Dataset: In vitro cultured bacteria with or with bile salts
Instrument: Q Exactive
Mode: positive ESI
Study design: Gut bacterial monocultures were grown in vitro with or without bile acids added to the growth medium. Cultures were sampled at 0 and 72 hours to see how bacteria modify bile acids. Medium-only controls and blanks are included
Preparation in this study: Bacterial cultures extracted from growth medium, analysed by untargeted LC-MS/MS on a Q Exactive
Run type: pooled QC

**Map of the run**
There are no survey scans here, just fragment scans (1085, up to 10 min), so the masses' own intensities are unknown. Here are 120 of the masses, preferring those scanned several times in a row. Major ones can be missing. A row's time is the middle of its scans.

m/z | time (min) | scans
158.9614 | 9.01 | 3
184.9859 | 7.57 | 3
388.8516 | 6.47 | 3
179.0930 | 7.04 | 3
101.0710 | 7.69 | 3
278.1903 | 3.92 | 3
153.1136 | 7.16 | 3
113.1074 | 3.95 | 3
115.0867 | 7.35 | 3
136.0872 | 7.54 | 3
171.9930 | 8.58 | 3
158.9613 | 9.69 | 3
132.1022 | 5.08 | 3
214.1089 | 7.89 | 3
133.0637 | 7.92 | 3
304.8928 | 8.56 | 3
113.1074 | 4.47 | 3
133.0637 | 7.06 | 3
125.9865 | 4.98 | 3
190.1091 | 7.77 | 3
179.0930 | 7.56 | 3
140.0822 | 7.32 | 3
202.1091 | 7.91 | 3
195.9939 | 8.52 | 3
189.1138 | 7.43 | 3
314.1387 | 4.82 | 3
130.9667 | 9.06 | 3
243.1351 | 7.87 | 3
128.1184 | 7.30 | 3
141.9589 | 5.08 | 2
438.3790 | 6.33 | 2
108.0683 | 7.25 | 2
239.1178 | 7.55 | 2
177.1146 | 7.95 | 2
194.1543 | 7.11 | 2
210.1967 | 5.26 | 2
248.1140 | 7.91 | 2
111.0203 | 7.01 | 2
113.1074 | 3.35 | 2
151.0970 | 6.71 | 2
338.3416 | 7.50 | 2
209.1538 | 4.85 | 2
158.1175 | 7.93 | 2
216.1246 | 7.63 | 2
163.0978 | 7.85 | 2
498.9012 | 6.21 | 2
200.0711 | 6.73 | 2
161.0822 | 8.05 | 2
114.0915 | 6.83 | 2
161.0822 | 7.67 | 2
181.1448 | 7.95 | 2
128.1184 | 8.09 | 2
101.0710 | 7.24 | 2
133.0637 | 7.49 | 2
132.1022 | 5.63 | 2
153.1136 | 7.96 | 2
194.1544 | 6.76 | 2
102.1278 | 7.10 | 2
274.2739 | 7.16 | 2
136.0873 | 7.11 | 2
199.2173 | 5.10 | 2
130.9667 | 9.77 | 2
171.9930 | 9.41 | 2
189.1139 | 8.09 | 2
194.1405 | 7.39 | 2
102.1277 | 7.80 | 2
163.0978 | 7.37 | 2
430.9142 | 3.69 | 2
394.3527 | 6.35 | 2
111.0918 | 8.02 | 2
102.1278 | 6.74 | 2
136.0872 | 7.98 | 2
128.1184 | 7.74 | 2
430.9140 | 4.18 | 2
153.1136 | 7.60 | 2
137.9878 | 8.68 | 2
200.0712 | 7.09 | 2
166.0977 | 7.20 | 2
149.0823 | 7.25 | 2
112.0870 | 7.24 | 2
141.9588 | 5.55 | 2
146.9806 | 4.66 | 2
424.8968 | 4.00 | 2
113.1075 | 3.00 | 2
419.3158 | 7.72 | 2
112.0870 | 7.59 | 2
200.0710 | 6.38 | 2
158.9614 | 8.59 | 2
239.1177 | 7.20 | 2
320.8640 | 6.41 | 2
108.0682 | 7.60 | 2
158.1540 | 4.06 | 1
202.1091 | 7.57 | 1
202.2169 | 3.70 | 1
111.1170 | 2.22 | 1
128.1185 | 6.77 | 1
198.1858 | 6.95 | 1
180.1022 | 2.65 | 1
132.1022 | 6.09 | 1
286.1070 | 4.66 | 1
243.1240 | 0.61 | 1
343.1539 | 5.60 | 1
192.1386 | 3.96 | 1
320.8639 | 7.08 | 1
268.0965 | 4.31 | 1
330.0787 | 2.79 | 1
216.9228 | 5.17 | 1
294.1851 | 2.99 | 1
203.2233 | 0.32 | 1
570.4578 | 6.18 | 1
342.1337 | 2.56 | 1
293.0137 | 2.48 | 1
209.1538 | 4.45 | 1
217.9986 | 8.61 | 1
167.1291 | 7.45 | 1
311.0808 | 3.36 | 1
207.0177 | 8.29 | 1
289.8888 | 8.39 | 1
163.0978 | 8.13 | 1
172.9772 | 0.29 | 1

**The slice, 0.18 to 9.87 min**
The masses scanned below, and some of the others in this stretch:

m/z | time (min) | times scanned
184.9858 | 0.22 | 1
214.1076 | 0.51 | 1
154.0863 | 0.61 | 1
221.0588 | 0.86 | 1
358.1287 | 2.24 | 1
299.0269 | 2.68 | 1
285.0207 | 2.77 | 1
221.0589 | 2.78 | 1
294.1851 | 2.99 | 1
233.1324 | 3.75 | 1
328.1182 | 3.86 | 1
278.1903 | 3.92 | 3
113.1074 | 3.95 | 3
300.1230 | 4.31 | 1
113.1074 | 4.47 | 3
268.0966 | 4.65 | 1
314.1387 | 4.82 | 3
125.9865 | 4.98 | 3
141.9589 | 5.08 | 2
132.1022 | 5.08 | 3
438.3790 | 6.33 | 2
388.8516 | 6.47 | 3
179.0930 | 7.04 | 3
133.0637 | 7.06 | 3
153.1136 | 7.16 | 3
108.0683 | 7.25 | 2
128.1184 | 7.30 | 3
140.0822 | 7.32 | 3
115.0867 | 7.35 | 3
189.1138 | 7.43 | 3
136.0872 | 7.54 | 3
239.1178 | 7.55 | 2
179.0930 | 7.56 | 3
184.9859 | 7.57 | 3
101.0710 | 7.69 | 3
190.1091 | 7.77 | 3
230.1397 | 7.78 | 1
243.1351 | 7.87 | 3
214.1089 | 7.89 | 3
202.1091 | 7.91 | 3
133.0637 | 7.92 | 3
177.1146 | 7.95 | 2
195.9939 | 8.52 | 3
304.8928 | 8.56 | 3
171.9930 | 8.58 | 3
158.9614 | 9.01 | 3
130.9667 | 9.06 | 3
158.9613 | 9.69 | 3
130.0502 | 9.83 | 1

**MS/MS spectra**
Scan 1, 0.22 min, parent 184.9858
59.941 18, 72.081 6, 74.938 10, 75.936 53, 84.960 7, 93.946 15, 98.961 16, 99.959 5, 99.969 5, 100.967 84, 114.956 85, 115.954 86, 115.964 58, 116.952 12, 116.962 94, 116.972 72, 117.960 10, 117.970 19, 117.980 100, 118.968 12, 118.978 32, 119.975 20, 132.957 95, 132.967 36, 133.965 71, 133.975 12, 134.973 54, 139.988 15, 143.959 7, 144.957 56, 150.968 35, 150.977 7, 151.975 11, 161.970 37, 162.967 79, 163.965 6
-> Reads as inorganic or metal-containing ion.

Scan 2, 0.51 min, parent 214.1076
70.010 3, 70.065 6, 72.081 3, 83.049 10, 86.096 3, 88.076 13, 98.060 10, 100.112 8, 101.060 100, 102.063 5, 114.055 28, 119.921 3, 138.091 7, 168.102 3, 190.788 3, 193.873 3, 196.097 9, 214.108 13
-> Likely formula C10H15NO4 ([M+H]+, ion C10H16NO4+).
Assigned peaks:
- 214.108 = C10H16NO4+ (precursor)
- 196.097 = C10H14NO3+
- 138.091 = C8H12NO+
- 114.055 = C5H8NO2+
- 101.060 = C5H9O2+
- 100.112 = C6H14N+
- 98.060 = C5H8NO+
- 88.076 = C4H10NO+
- 83.049 = C5H7O+
- 70.065 = C4H8N+

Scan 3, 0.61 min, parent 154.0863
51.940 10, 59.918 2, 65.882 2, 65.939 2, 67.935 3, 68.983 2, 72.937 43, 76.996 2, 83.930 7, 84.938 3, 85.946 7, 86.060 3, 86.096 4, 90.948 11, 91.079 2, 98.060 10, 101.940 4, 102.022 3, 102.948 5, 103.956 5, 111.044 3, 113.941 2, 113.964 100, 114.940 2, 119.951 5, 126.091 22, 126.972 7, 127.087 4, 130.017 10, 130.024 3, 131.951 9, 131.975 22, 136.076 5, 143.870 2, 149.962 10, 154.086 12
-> Best ion formula, uncertain: C8H12NO2+. This ion alone may not settle the call. Some main peaks are unassigned, so the spectrum may be mixed.

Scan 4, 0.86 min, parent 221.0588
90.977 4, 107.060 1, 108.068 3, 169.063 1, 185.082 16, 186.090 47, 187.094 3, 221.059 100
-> Likely formula C10H9ClN4 ([M+H]+, ion C10H10ClN4+).
Ranked candidates for C10H9ClN4 [M+H]+:
- 4-N-(5-chloropyrimidin-2-yl)benzene-1,4-diamine, Nc1ccc(Nc2ncc(Cl)cn2)cc1 (0.27)
- Nc1ccc(Nc2nccc(Cl)n2)cc1 (in silico) (0.12)
- 4-N-(6-chloropyridazin-3-yl)benzene-1,4-diamine, Nc1ccc(Nc2ccc(Cl)nn2)cc1 (0.03)
- something else (0.58)
Assigned peaks:
- 221.059 = C10H10ClN4+ (precursor)
- 186.090 = C10H10N4+•
- 185.082 = C10H9N4+

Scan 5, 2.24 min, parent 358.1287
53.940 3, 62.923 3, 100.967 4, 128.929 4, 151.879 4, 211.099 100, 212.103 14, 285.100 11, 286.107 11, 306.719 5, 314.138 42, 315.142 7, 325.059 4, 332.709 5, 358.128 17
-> Formula candidates: C19H20NO6+, score 0.92. The first would be C19H19NO6 as [M+H]+. Assuming C19H20NO6+: assigned product ions: 314.138 C18H20NO4+, 286.107 C16H16NO4+. Mass differences fit CO2 to 314.138.

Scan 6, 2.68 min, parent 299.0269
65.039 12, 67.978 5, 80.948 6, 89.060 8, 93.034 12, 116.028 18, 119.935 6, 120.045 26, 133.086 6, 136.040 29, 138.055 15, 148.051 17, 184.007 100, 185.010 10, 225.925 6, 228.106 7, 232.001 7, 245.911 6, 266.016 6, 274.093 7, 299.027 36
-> Likely formula C10H10N4O3S2 ([M+H]+, ion C10H11N4O3S2+). Class: Benzene and substituted derivatives.
Ranked candidates for C10H10N4O3S2 [M+H]+:
- Cc1nnc(NS(=O)(=O)c2ccc(NC=O)cc2)s1 (in silico) (0.22)
- something else (0.78)
Assigned peaks:
- 299.027 = C10H11N4O3S2+ (precursor)
- 184.007 = C7H6NO3S+
- 148.051 = C7H6N3O+
- 138.055 = C7H8NO2+
- 136.040 = C7H6NO2+
- 120.045 = C7H6NO+
- 116.028 = C3H6N3S+
- 93.034 = C6H5O+
- 65.039 = C5H5+

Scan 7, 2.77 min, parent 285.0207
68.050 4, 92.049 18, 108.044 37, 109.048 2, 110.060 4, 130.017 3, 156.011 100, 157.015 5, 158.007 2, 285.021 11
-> C10H9ClN4O2S, seen as [M+H]+. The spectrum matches Sulfachloropyridazine, O=S(=O)(Nc1ccc(Cl)nn1)c1ccc(N)cc1 (MSI level 2). Ambiguous: Sulfaclozine (Nc1ccc(S(=O)(=O)Nc2cncc(Cl)n2)cc1) fits too. Belongs to Benzene and substituted derivatives.
Assigned peaks:
- 285.021 = C10H10ClN4O2S+ (precursor)
- 156.011 = C6H6NO2S+
- 130.017 = C4H5ClN3+
- 110.060 = C6H8NO+
- 108.044 = C6H6NO+
- 92.049 = C6H6N+
- 68.050 = C4H6N+

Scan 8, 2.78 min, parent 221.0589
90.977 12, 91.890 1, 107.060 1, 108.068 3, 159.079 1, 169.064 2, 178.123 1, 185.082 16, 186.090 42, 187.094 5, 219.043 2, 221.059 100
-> Likely formula C10H9ClN4 ([M+H]+, ion C10H10ClN4+).
Ranked candidates for C10H9ClN4 [M+H]+:
- 4-N-(6-chloropyridazin-3-yl)benzene-1,4-diamine, Nc1ccc(Nc2ccc(Cl)nn2)cc1 (0.07)
- Nc1ccc(Nc2nccc(Cl)n2)cc1 (in silico) (0.06)
- 4-N-(5-chloropyrimidin-2-yl)benzene-1,4-diamine, Nc1ccc(Nc2ncc(Cl)cn2)cc1 (0.06)
- something else (0.81)
Assigned peaks:
- 221.059 = C10H10ClN4+ (precursor)
- 186.090 = C10H10N4+•
- 185.082 = C10H9N4+

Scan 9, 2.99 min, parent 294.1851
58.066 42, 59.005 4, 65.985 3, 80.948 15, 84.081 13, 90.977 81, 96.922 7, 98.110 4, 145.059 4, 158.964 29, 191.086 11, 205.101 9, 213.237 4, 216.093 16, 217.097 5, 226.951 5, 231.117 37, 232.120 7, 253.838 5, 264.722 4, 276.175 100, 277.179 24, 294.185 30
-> Likely formula C20H23NO ([M+H]+, ion C20H24NO+). This scan alone may not settle the call.
Assigned peaks:
- 294.185 = C20H24NO+ (precursor)
- 276.175 = C20H22N+
- 231.117 = C18H15+
- 216.093 = C17H12+•
- 205.101 = C16H13+
- 191.086 = C15H11+
- 84.081 = C5H10N+
- 58.066 = C3H8N+

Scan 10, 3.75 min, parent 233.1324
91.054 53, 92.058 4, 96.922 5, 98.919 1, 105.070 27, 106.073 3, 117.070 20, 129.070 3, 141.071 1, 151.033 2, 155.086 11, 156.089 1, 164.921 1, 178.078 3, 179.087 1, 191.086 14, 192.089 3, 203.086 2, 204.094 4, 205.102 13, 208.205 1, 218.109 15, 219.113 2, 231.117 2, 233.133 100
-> Ion formula C18H17+; adduct and structure open.
Assigned peaks:
- 233.133 = C18H17+ (precursor)
- 218.109 = C17H14+•
- 205.102 = C16H13+
- 191.086 = C15H11+
- 155.086 = C12H11+
- 129.070 = C10H9+
- 117.070 = C9H9+
- 105.070 = C8H9+
- 91.054 = C7H7+

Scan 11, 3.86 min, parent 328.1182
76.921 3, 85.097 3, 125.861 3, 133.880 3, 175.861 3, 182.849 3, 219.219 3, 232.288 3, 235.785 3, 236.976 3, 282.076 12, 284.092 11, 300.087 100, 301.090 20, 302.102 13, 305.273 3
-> Likely formula C18H17NO5 ([M+H]+, ion C18H18NO5+).
Assigned peaks:
- 302.102 = C16H16NO5+
- 300.087 = C16H14NO5+
- 284.092 = C16H14NO4+
- 282.076 = C16H12NO4+

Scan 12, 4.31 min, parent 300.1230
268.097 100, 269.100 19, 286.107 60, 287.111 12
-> Likely formula C17H17NO4 ([M+H]+, ion C17H18NO4+). Class: Coumarins and derivatives.
Ranked candidates for C17H17NO4 [M+H]+:
- COC(=O)c1cc2cc3c4c(c2oc1=O)CCCN4CCC3 (in silico) (0.20)
- something else (0.80)
Assigned peaks:
- 286.107 = C16H16NO4+
- 268.097 = C16H14NO3+

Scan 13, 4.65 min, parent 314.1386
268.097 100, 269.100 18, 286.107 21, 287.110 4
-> Best structure, with high confidence: Coumarin 314, CCOC(=O)c1cc2cc3c4c(c2oc1=O)CCCN4CCC3 (C18H19NO4, [M+H]+). Class: Coumarins and derivatives.
Ranked candidates for C18H19NO4 [M+H]+:
- Coumarin 314, CCOC(=O)c1cc2cc3c4c(c2oc1=O)CCCN4CCC3 (0.94)
- something else (0.06)
Assigned peaks:
- 286.107 = C16H16NO4+
- 268.097 = C16H14NO3+

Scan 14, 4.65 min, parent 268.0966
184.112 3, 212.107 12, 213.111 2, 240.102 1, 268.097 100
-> Ion formula C16H14NO3+; adduct and structure open. Class: Coumarins and derivatives.
Assigned peaks:
- 268.097 = C16H14NO3+ (precursor)
- 240.102 = C15H14NO2+
- 212.107 = C14H14NO+
- 184.112 = C13H14N+

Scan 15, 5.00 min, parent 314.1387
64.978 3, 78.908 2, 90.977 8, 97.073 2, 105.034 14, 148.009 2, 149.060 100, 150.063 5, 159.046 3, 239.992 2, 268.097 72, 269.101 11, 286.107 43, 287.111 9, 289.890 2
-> Ion formula C18H20NO4+; adduct and structure open. Class: Coumarins and derivatives.
Assigned peaks:
- 286.107 = C16H16NO4+
- 268.097 = C16H14NO3+
- 149.060 = C9H9O2+
- 105.034 = C7H5O+

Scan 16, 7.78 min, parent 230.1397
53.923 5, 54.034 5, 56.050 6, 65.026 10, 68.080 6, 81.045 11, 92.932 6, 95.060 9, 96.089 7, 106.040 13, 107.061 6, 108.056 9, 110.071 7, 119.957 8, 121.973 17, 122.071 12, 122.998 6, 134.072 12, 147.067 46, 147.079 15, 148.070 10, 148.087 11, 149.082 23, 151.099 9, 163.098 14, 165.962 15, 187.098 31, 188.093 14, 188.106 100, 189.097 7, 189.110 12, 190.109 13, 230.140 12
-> Ion formula C12H16N5+; adduct and structure open. This ion alone may not settle the call.
Assigned peaks:
- 230.140 = C12H16N5+ (precursor)
- 188.106 = C10H12N4+•
- 188.093 = C9H10N5+
- 187.098 = C10H11N4+
- 163.098 = C8H11N4+
- 151.099 = C7H11N4+
- 149.082 = C7H9N4+
- 148.087 = C8H10N3+
- 147.079 = C8H9N3+•
- 147.067 = C7H7N4+
- 134.072 = C7H8N3+
- 122.071 = C6H8N3+
- 110.071 = C5H8N3+
- 108.056 = C5H6N3+
- 107.061 = C6H7N2+
- 106.040 = C5H4N3+
- 95.060 = C5H7N2+
- 81.045 = C4H5N2+
- 56.050 = C3H6N+
- 54.034 = C3H4N+

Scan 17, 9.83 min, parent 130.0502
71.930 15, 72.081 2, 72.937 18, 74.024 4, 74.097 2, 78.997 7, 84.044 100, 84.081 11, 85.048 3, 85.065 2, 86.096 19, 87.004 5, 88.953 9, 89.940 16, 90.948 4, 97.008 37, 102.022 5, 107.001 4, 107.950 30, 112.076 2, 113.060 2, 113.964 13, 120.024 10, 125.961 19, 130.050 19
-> Likely formula C5H7NO3 ([M+H]+, ion C5H8NO3+). Some main peaks are unassigned, so the spectrum may be mixed.

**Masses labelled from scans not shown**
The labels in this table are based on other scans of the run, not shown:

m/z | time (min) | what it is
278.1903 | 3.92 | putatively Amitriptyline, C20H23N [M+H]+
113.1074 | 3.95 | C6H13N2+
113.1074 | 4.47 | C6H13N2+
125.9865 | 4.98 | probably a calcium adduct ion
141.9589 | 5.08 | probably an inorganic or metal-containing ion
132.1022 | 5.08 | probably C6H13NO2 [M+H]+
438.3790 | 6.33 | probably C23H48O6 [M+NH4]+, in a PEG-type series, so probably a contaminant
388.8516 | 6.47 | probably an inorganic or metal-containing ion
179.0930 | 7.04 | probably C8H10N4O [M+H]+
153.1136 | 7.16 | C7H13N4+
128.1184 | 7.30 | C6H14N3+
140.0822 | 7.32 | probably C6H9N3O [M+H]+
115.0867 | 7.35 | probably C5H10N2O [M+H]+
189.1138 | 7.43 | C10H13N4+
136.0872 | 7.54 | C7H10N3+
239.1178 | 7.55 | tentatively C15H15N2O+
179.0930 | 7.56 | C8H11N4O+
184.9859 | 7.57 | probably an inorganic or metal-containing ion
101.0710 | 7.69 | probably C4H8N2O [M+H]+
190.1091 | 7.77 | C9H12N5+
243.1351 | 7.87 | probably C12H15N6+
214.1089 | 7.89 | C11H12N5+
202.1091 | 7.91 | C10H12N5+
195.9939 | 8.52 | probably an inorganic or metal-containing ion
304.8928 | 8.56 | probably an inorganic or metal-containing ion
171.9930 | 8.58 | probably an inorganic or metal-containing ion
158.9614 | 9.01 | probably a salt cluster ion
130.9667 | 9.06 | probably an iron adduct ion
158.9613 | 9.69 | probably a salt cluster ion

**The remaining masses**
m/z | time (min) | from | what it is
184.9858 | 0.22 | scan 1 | probably an inorganic or metal-containing ion
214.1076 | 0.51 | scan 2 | probably C10H15NO4 [M+H]+
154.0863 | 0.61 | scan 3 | tentatively C8H12NO2+ (the spectrum may be mixed)
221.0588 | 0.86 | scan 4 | probably C10H9ClN4 [M+H]+
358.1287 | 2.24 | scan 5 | unknown
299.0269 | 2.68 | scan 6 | probably C10H10N4O3S2 [M+H]+
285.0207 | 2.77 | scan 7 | putatively Sulfachloropyridazine or an isomer, C10H9ClN4O2S [M+H]+, often an added standard
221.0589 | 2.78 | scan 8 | probably C10H9ClN4 [M+H]+
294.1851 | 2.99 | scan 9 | probably C20H23NO [M+H]+
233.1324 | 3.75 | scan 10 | C18H17+
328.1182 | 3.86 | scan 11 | probably C18H17NO5 [M+H]+
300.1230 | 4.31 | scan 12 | probably C17H17NO4 [M+H]+
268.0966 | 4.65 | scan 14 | C16H14NO3+
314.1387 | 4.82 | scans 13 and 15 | Coumarin 314, C18H19NO4 [M+H]+, usually a lab contaminant
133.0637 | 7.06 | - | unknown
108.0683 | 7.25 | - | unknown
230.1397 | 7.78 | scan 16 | probably C12H16N5+
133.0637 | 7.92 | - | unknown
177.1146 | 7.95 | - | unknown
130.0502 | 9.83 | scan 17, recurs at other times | probably C5H7NO3 [M+H]+ (the spectrum may be mixed) (perhaps background, or a peak's tail)